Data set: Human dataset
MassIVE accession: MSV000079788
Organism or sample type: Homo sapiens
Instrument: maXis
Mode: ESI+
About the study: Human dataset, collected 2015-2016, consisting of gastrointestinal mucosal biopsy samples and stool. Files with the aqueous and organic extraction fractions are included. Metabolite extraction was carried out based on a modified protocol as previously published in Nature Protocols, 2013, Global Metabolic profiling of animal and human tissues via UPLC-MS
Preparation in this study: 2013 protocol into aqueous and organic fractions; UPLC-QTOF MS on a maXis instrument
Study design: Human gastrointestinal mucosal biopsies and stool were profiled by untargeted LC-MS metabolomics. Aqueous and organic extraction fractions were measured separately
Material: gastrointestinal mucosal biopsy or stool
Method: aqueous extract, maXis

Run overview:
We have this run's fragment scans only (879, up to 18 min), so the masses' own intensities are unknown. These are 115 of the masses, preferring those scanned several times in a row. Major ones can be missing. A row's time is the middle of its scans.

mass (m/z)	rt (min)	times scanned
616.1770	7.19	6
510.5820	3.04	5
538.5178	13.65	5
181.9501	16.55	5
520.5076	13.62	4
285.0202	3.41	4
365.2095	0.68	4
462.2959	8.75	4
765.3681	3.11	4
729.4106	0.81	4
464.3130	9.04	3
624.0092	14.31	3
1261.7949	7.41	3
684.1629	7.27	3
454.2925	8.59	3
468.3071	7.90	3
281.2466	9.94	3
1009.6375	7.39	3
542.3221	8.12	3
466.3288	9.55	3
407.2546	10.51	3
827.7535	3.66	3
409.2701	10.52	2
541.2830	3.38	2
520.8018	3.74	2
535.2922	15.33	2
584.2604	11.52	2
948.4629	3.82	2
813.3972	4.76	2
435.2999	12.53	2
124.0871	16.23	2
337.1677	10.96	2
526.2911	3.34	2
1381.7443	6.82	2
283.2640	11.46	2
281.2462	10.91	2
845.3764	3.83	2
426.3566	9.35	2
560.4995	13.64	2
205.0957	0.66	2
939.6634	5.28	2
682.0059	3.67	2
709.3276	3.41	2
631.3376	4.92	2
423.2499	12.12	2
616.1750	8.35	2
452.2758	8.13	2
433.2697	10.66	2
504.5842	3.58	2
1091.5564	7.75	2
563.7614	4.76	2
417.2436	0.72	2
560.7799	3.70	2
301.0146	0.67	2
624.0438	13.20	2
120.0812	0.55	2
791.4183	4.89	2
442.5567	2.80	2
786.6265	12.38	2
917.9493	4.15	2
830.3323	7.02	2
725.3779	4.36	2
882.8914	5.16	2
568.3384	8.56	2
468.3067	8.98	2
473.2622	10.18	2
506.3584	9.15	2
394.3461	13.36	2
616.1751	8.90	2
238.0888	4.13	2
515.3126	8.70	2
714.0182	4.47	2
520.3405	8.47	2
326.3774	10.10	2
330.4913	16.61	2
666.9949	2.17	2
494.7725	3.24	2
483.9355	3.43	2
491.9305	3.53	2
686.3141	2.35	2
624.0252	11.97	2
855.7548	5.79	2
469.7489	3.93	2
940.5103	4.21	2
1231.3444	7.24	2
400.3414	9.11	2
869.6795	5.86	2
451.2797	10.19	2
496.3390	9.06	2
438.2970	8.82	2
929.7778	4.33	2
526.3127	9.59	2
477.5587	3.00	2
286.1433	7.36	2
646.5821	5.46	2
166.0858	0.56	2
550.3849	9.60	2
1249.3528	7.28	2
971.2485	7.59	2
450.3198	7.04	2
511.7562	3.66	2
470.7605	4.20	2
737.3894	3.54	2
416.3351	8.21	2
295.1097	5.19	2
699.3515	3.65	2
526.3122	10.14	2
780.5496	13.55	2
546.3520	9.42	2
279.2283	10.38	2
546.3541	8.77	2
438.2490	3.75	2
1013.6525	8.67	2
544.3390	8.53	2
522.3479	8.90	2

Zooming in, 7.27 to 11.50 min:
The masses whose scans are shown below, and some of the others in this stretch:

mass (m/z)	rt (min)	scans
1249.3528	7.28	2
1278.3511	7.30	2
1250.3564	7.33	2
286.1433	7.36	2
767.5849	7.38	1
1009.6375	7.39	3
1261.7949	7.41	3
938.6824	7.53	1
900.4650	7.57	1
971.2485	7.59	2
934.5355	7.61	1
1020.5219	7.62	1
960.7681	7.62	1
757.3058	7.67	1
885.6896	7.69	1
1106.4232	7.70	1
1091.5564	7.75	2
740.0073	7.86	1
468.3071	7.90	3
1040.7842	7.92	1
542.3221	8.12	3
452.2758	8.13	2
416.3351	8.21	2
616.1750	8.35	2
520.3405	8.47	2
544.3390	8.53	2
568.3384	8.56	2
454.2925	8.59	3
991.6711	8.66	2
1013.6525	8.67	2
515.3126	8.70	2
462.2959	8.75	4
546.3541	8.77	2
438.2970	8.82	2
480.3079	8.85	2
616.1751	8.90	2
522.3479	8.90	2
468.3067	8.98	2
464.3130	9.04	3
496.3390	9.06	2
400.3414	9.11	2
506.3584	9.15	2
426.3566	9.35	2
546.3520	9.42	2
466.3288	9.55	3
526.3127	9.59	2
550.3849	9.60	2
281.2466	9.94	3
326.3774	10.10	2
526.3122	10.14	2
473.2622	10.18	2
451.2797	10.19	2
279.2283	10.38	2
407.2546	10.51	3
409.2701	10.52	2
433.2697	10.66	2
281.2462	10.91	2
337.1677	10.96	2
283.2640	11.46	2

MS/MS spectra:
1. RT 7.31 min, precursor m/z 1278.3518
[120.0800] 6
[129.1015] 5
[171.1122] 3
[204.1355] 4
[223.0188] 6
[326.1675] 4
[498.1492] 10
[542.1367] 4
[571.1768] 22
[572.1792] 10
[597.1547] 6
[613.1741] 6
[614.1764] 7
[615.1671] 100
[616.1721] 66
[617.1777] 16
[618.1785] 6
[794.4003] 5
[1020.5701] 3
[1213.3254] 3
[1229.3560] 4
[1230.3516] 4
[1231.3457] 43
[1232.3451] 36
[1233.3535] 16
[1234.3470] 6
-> Precursor loses CH2O2 to 1232.3451.

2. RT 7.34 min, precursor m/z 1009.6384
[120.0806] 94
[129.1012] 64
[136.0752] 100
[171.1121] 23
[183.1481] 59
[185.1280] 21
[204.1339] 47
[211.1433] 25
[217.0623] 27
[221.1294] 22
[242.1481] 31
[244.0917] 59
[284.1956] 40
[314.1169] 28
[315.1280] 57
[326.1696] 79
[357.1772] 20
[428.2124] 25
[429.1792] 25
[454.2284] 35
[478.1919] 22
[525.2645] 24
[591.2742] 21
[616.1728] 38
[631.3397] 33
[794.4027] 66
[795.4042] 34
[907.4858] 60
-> Unknown.

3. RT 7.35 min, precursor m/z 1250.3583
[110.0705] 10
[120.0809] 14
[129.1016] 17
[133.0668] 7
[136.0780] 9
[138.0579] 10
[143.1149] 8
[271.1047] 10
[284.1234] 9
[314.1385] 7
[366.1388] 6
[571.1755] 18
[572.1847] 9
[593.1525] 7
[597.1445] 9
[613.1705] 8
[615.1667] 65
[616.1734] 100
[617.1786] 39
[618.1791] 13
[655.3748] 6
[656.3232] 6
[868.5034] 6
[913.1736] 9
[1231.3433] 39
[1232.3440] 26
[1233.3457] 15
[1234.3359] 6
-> Precursor loses H2O to 1232.3440. By mass alone: 110.0705 C5H8N3+.

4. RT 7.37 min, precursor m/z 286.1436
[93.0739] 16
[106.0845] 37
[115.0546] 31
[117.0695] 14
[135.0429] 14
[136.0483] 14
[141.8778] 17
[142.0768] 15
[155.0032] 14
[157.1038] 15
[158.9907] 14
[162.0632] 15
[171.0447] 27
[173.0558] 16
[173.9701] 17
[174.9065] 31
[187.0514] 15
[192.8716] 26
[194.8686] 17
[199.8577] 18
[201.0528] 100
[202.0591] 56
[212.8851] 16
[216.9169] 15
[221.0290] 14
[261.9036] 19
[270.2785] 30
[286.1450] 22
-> Tentatively Piperine, O=C(C=CC=Cc1ccc2c(c1)OCO2)N1CCCCC1 (C17H19NO3, [M+H]+). Much of the strong signal is not assigned to this ion.

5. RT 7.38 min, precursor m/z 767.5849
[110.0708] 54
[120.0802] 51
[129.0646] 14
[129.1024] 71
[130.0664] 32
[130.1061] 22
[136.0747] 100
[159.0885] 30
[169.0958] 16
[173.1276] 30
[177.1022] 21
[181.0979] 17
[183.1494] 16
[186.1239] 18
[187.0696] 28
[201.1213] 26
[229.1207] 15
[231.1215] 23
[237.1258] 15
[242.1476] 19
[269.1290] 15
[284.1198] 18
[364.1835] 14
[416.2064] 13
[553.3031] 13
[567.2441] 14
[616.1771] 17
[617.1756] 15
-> No annotation.

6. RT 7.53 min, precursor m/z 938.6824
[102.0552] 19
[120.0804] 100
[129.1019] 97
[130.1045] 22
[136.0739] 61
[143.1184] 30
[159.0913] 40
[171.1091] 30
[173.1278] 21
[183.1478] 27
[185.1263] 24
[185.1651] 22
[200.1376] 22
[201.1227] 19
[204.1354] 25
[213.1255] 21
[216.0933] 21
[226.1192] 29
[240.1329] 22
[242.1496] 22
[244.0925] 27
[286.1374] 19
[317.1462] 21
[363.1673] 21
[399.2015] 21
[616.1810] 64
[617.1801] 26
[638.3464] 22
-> By mass alone: 159.0913 C10H11N2+, 143.1184 C7H15N2O+, 102.0552 C4H8NO2+. Often a marker: 159.0913 (tryptophan immonium); isomers are possible.

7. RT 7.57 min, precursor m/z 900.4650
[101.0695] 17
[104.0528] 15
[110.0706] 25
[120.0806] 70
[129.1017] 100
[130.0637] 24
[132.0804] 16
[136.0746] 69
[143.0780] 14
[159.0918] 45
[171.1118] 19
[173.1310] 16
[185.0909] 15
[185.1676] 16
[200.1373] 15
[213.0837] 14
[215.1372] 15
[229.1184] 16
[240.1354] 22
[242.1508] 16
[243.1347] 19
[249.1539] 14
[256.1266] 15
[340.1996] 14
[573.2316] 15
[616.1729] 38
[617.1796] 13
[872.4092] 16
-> Tentative composition C51H62N7O8+. Estimated probability 0.54.
Peak assignments: m/z 110.0706 C5H8N3+; m/z 130.0637 C9H8N+; m/z 132.0804 C9H10N+; m/z 136.0746 C8H10NO+; m/z 159.0918 C10H11N2+; m/z 171.1118 C8H15N2O2+; m/z 173.1310 C13H17+; m/z 185.0909 C8H13N2O3+; m/z 573.2316 C31H33N4O7+; m/z 616.1729 C35H26N3O8+; m/z 617.1796 C33H25N6O7+

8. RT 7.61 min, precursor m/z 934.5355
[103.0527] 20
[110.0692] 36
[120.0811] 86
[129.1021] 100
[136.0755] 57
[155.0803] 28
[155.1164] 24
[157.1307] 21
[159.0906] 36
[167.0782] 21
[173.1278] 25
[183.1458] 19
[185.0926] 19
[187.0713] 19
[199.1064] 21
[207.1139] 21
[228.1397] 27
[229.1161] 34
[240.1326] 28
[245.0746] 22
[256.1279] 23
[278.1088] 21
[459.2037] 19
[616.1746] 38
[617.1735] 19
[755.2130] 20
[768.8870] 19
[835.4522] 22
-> By mass alone: 159.0906 C10H11N2+. Often a marker: 159.0906 (tryptophan immonium); isomers are possible.

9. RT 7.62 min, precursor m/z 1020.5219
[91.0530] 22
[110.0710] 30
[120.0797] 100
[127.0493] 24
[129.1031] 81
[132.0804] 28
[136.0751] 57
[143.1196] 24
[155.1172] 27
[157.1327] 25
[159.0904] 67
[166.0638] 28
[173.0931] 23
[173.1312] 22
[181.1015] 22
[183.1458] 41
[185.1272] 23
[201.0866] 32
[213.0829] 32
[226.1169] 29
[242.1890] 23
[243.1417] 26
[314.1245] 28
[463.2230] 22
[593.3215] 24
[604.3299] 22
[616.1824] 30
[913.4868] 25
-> By mass alone: 132.0804 C9H10N+, 127.0493 C5H7N2O2+.

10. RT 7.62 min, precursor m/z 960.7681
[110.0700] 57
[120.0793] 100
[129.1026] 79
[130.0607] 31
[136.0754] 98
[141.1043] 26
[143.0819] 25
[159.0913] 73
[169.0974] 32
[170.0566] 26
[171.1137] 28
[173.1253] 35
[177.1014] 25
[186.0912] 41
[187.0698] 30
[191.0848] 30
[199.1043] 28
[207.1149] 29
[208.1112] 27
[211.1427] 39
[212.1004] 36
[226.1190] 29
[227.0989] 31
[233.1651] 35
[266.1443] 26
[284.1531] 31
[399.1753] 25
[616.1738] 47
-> By mass alone: 159.0913 C10H11N2+. Often a marker: 159.0913 (tryptophan immonium); isomers are possible.

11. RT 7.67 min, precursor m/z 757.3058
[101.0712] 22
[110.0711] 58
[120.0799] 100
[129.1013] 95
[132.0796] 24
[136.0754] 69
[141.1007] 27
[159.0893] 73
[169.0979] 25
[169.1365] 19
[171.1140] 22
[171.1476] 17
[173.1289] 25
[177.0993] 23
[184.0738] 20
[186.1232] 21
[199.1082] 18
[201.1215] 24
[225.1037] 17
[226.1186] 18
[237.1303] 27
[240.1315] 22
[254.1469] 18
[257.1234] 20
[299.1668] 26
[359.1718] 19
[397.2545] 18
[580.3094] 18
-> By mass alone: 101.0712 C4H9N2O+.

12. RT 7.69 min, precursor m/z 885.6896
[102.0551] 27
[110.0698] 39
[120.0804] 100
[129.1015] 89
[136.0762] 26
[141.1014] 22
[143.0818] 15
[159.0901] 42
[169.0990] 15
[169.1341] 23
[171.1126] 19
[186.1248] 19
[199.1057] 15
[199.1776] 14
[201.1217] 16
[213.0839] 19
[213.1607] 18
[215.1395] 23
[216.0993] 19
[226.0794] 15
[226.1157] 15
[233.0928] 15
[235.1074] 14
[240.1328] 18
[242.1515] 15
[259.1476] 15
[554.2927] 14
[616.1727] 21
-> By mass alone: 169.1341 C9H17N2O+, 136.0762 C8H10NO+, 102.0551 C4H8NO2+. Often a marker: 136.0762 (tyrosine immonium); isomers are possible.

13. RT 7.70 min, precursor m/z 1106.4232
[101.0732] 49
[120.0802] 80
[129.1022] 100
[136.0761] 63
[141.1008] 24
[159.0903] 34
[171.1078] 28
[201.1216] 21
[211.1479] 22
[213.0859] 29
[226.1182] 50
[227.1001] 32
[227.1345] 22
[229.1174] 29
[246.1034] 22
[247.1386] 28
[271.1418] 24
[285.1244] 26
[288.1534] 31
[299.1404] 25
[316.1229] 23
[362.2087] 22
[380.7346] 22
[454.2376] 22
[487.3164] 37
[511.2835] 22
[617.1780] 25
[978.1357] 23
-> Tentatively Argipressin, NC(=O)CCC1NC(=O)C(Cc2ccccc2)NC(=O)C(Cc2ccc(O)cc2)NC(=O)C(N)CSSCC(C(=O)N2CCCC2C(=O)NC(CCCN=C(N)N)C(=O)NCC(N)=O)NC(=O)C(CC(N)=O)NC1=O or a related isomer (C46H65N15O12S2, [M+Na]+). Estimated probability 0.58. Likely class: Carboxylic acids and derivatives.
Peak assignments: m/z 136.0761 C8H10NO+; m/z 159.0903 C10H11N2+

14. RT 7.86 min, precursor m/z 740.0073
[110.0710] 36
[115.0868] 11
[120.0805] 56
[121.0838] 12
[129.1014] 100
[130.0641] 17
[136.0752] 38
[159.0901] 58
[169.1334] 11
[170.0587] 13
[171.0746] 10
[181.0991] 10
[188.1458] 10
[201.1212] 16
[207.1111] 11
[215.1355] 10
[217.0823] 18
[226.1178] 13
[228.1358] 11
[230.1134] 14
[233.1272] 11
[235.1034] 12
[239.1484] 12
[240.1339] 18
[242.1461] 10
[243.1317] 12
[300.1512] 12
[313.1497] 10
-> By mass alone: 130.0641 C9H8N+, 115.0868 C5H11N2O+. Often a marker: 130.0641 (indole methylene); isomers are possible.

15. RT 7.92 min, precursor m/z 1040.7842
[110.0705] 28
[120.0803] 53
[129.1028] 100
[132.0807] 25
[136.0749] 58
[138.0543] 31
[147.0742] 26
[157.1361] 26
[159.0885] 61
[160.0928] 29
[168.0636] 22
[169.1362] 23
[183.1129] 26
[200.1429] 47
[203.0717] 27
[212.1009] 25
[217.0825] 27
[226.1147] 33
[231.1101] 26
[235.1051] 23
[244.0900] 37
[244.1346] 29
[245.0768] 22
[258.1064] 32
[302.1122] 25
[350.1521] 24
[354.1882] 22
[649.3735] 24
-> By mass alone: 132.0807 C9H10N+, 110.0705 C5H8N3+. Often a marker: 110.0705 (histidine immonium); isomers are possible.

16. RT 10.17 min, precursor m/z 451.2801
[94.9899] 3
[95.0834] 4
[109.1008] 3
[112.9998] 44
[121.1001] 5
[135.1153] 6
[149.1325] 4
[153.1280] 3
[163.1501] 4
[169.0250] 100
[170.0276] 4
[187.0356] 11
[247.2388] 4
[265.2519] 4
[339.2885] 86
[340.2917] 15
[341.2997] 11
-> Tentatively CCCCCCCCC=CCCCCCCCC(=O)OCC(O)COP(=O)(O)OC or a related isomer (C22H43O7P, [M+H]+). Estimated probability 0.52. Likely class: Glycerophospholipids.
Peak assignments: m/z 112.9998 CH6O4P+; m/z 121.1001 C9H13+; m/z 149.1325 C11H17+; m/z 169.0250 C4H10O5P+; m/z 187.0356 C4H12O6P+; m/z 265.2519 C18H33O+; m/z 339.2885 C21H39O3+

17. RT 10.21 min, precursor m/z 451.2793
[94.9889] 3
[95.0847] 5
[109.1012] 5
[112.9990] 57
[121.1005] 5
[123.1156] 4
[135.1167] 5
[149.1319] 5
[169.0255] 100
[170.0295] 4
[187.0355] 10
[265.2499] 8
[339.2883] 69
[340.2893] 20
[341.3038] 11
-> Tentatively CCCCCCCCC=CCCCCCCCC(=O)OCC(O)COP(=O)(O)OC or a related isomer (C22H43O7P, [M+H]+). Estimated probability 0.51. Likely class: Glycerophospholipids.
Peak assignments: m/z 95.0847 C7H11+; m/z 109.1012 C8H13+; m/z 112.9990 CH6O4P+; m/z 121.1005 C9H13+; m/z 135.1167 C10H15+; m/z 149.1319 C11H17+; m/z 169.0255 C4H10O5P+; m/z 187.0355 C4H12O6P+; m/z 339.2883 C21H39O3+; m/z 341.3038 C21H41O3+

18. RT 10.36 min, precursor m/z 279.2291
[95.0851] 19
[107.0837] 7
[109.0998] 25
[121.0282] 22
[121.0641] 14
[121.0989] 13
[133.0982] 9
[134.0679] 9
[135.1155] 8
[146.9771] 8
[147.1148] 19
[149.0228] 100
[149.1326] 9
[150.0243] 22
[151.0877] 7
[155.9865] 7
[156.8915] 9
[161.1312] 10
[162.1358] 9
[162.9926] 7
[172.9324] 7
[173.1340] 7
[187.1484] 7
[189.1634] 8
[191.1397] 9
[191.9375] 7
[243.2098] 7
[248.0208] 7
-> Ion formula C18H31O2+; adduct and structure open. This scan alone may not settle the call. Much of the strong signal is not assigned to this ion.

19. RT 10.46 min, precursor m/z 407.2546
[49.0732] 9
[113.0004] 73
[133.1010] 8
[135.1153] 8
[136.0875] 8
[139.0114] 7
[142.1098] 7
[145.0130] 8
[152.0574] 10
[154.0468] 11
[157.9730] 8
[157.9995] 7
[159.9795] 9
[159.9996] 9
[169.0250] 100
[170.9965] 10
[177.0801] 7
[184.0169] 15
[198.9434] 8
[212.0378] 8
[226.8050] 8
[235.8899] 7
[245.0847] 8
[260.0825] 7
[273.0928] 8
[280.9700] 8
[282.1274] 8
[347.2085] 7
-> Tentative composition C20H40O6P+. Estimated probability 0.52.
Chance of each structure for C20H39O6P [M+H]+: 0.10 (4-hexadecanoyloxy-3-oxobutyl)phosphonic acid, CCCCCCCCCCCCCCCC(=O)OCC(=O)CCP(=O)(O)O; 0.90 none of these
Peak assignments: m/z 113.0004 CH6O4P+; m/z 133.1010 C10H13+; m/z 169.0250 C4H10O5P+

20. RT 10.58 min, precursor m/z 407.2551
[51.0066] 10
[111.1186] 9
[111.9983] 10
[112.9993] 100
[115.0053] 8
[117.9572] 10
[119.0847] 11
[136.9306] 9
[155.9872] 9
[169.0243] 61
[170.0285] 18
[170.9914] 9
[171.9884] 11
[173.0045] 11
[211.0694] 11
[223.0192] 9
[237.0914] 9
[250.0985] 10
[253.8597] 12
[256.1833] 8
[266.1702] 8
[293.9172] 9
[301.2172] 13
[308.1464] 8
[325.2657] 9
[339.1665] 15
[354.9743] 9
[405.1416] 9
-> By mass alone: 119.0847 C9H11+.

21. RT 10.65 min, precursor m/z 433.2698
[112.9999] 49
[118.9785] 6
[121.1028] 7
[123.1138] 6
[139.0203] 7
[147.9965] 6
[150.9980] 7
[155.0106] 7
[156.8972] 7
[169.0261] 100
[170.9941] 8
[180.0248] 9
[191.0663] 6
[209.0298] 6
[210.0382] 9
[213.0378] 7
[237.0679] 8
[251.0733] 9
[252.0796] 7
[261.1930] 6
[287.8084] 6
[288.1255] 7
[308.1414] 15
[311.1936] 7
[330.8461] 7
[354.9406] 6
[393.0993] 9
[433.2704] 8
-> Tentative composition C22H42O6P+. Estimated probability 0.80. Likely class: Glycerophospholipids.
Chance of each structure for C22H41O6P [M+H]+: 0.08 CCCCCCC1CC1CCCCCCCCCC(=O)OCC1COP(=O)(O)O1; 0.07 CCCCCCCCC=CCCCCCCCC(=O)OCC1COP(=O)(OC)O1; 0.85 none of these
Peak assignments: m/z 112.9999 CH6O4P+; m/z 155.0106 C3H8O5P+; m/z 169.0261 C4H10O5P+; m/z 433.2704 precursor

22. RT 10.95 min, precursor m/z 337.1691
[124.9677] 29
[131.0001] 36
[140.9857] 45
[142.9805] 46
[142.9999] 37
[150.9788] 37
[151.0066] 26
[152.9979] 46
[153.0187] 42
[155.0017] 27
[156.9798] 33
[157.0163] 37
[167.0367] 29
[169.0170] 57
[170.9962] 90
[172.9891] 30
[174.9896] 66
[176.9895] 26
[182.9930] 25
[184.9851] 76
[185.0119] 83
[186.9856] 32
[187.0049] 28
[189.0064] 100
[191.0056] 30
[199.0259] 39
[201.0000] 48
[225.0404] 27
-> Reads as metal adduct ion. Estimated probability 0.62.

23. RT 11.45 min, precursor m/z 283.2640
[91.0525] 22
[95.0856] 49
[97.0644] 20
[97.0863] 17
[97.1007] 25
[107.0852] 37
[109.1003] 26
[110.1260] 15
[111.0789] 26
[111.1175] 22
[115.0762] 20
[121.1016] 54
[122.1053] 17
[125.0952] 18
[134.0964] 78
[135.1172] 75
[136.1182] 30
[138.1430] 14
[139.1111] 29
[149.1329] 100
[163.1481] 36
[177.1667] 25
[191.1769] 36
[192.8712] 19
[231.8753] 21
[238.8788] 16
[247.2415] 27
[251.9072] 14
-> Tentative composition C18H35O2+. This scan alone may not settle the call.

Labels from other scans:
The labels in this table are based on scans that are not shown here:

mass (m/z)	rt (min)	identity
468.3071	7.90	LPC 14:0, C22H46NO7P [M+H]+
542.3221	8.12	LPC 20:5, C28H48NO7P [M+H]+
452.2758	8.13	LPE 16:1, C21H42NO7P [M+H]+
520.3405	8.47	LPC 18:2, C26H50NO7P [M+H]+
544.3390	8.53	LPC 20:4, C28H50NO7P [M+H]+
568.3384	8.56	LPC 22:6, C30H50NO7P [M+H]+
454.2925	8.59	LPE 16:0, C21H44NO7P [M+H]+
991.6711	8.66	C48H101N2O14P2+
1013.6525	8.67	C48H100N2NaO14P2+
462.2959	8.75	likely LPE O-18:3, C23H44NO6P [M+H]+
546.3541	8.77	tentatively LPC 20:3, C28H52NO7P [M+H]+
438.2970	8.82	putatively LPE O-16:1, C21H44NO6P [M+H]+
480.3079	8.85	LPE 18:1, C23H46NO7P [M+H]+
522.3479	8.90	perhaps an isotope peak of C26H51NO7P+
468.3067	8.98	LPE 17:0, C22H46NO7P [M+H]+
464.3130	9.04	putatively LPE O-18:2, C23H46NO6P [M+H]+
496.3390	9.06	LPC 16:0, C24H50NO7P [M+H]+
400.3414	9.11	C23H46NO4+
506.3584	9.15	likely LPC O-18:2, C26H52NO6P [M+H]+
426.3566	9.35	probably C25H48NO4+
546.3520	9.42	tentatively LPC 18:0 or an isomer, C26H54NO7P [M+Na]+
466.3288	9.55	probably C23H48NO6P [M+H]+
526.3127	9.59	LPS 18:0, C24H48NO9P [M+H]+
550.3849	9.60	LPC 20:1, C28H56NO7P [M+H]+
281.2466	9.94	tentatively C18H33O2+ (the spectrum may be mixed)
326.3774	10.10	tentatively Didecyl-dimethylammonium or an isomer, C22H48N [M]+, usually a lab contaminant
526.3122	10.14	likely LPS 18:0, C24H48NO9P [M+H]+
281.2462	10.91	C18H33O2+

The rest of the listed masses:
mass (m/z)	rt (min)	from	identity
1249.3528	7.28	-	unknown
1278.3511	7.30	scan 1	unknown
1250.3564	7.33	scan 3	unknown
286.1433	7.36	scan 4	tentatively Piperine, C17H19NO3 [M+H]+ (the spectrum may be mixed)
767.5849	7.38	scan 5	unknown
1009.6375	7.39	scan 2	unknown
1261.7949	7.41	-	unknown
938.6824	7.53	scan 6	unknown
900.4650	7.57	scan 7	tentatively C51H62N7O8+
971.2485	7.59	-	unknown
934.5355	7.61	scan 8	unknown
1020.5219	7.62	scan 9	unknown
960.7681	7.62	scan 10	unknown
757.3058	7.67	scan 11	unknown
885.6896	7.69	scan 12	unknown
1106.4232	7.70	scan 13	tentatively Argipressin or an isomer, C46H65N15O12S2 [M+Na]+
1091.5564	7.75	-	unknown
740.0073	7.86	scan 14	unknown
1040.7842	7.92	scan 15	unknown
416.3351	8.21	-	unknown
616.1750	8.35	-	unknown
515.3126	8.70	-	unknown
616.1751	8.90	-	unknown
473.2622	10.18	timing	probably [M+Na]+ of the molecule that gives 451.2797 (tentatively CCCCCCCCC=CCCCCCCCC(=O)OCC(O)COP(=O)(O)OC or an isomer)
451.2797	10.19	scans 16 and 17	tentatively CCCCCCCCC=CCCCCCCCC(=O)OCC(O)COP(=O)(O)OC or an isomer, C22H43O7P [M+H]+
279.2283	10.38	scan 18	probably C18H31O2+ (the spectrum may be mixed)
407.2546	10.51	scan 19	tentatively C20H40O6P+
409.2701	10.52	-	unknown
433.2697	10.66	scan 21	tentatively C22H42O6P+
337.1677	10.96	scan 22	probably a metal adduct ion
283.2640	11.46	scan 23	tentatively C18H35O2+

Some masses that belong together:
- At 10.19 min, 2 masses probably come from one molecule, tentatively CCCCCCCCC=CCCCCCCCC(=O)OCC(O)COP(=O)(O)OC or an isomer (C22H43O7P): 451.2797 [M+H]+ and 473.2622 [M+Na]+.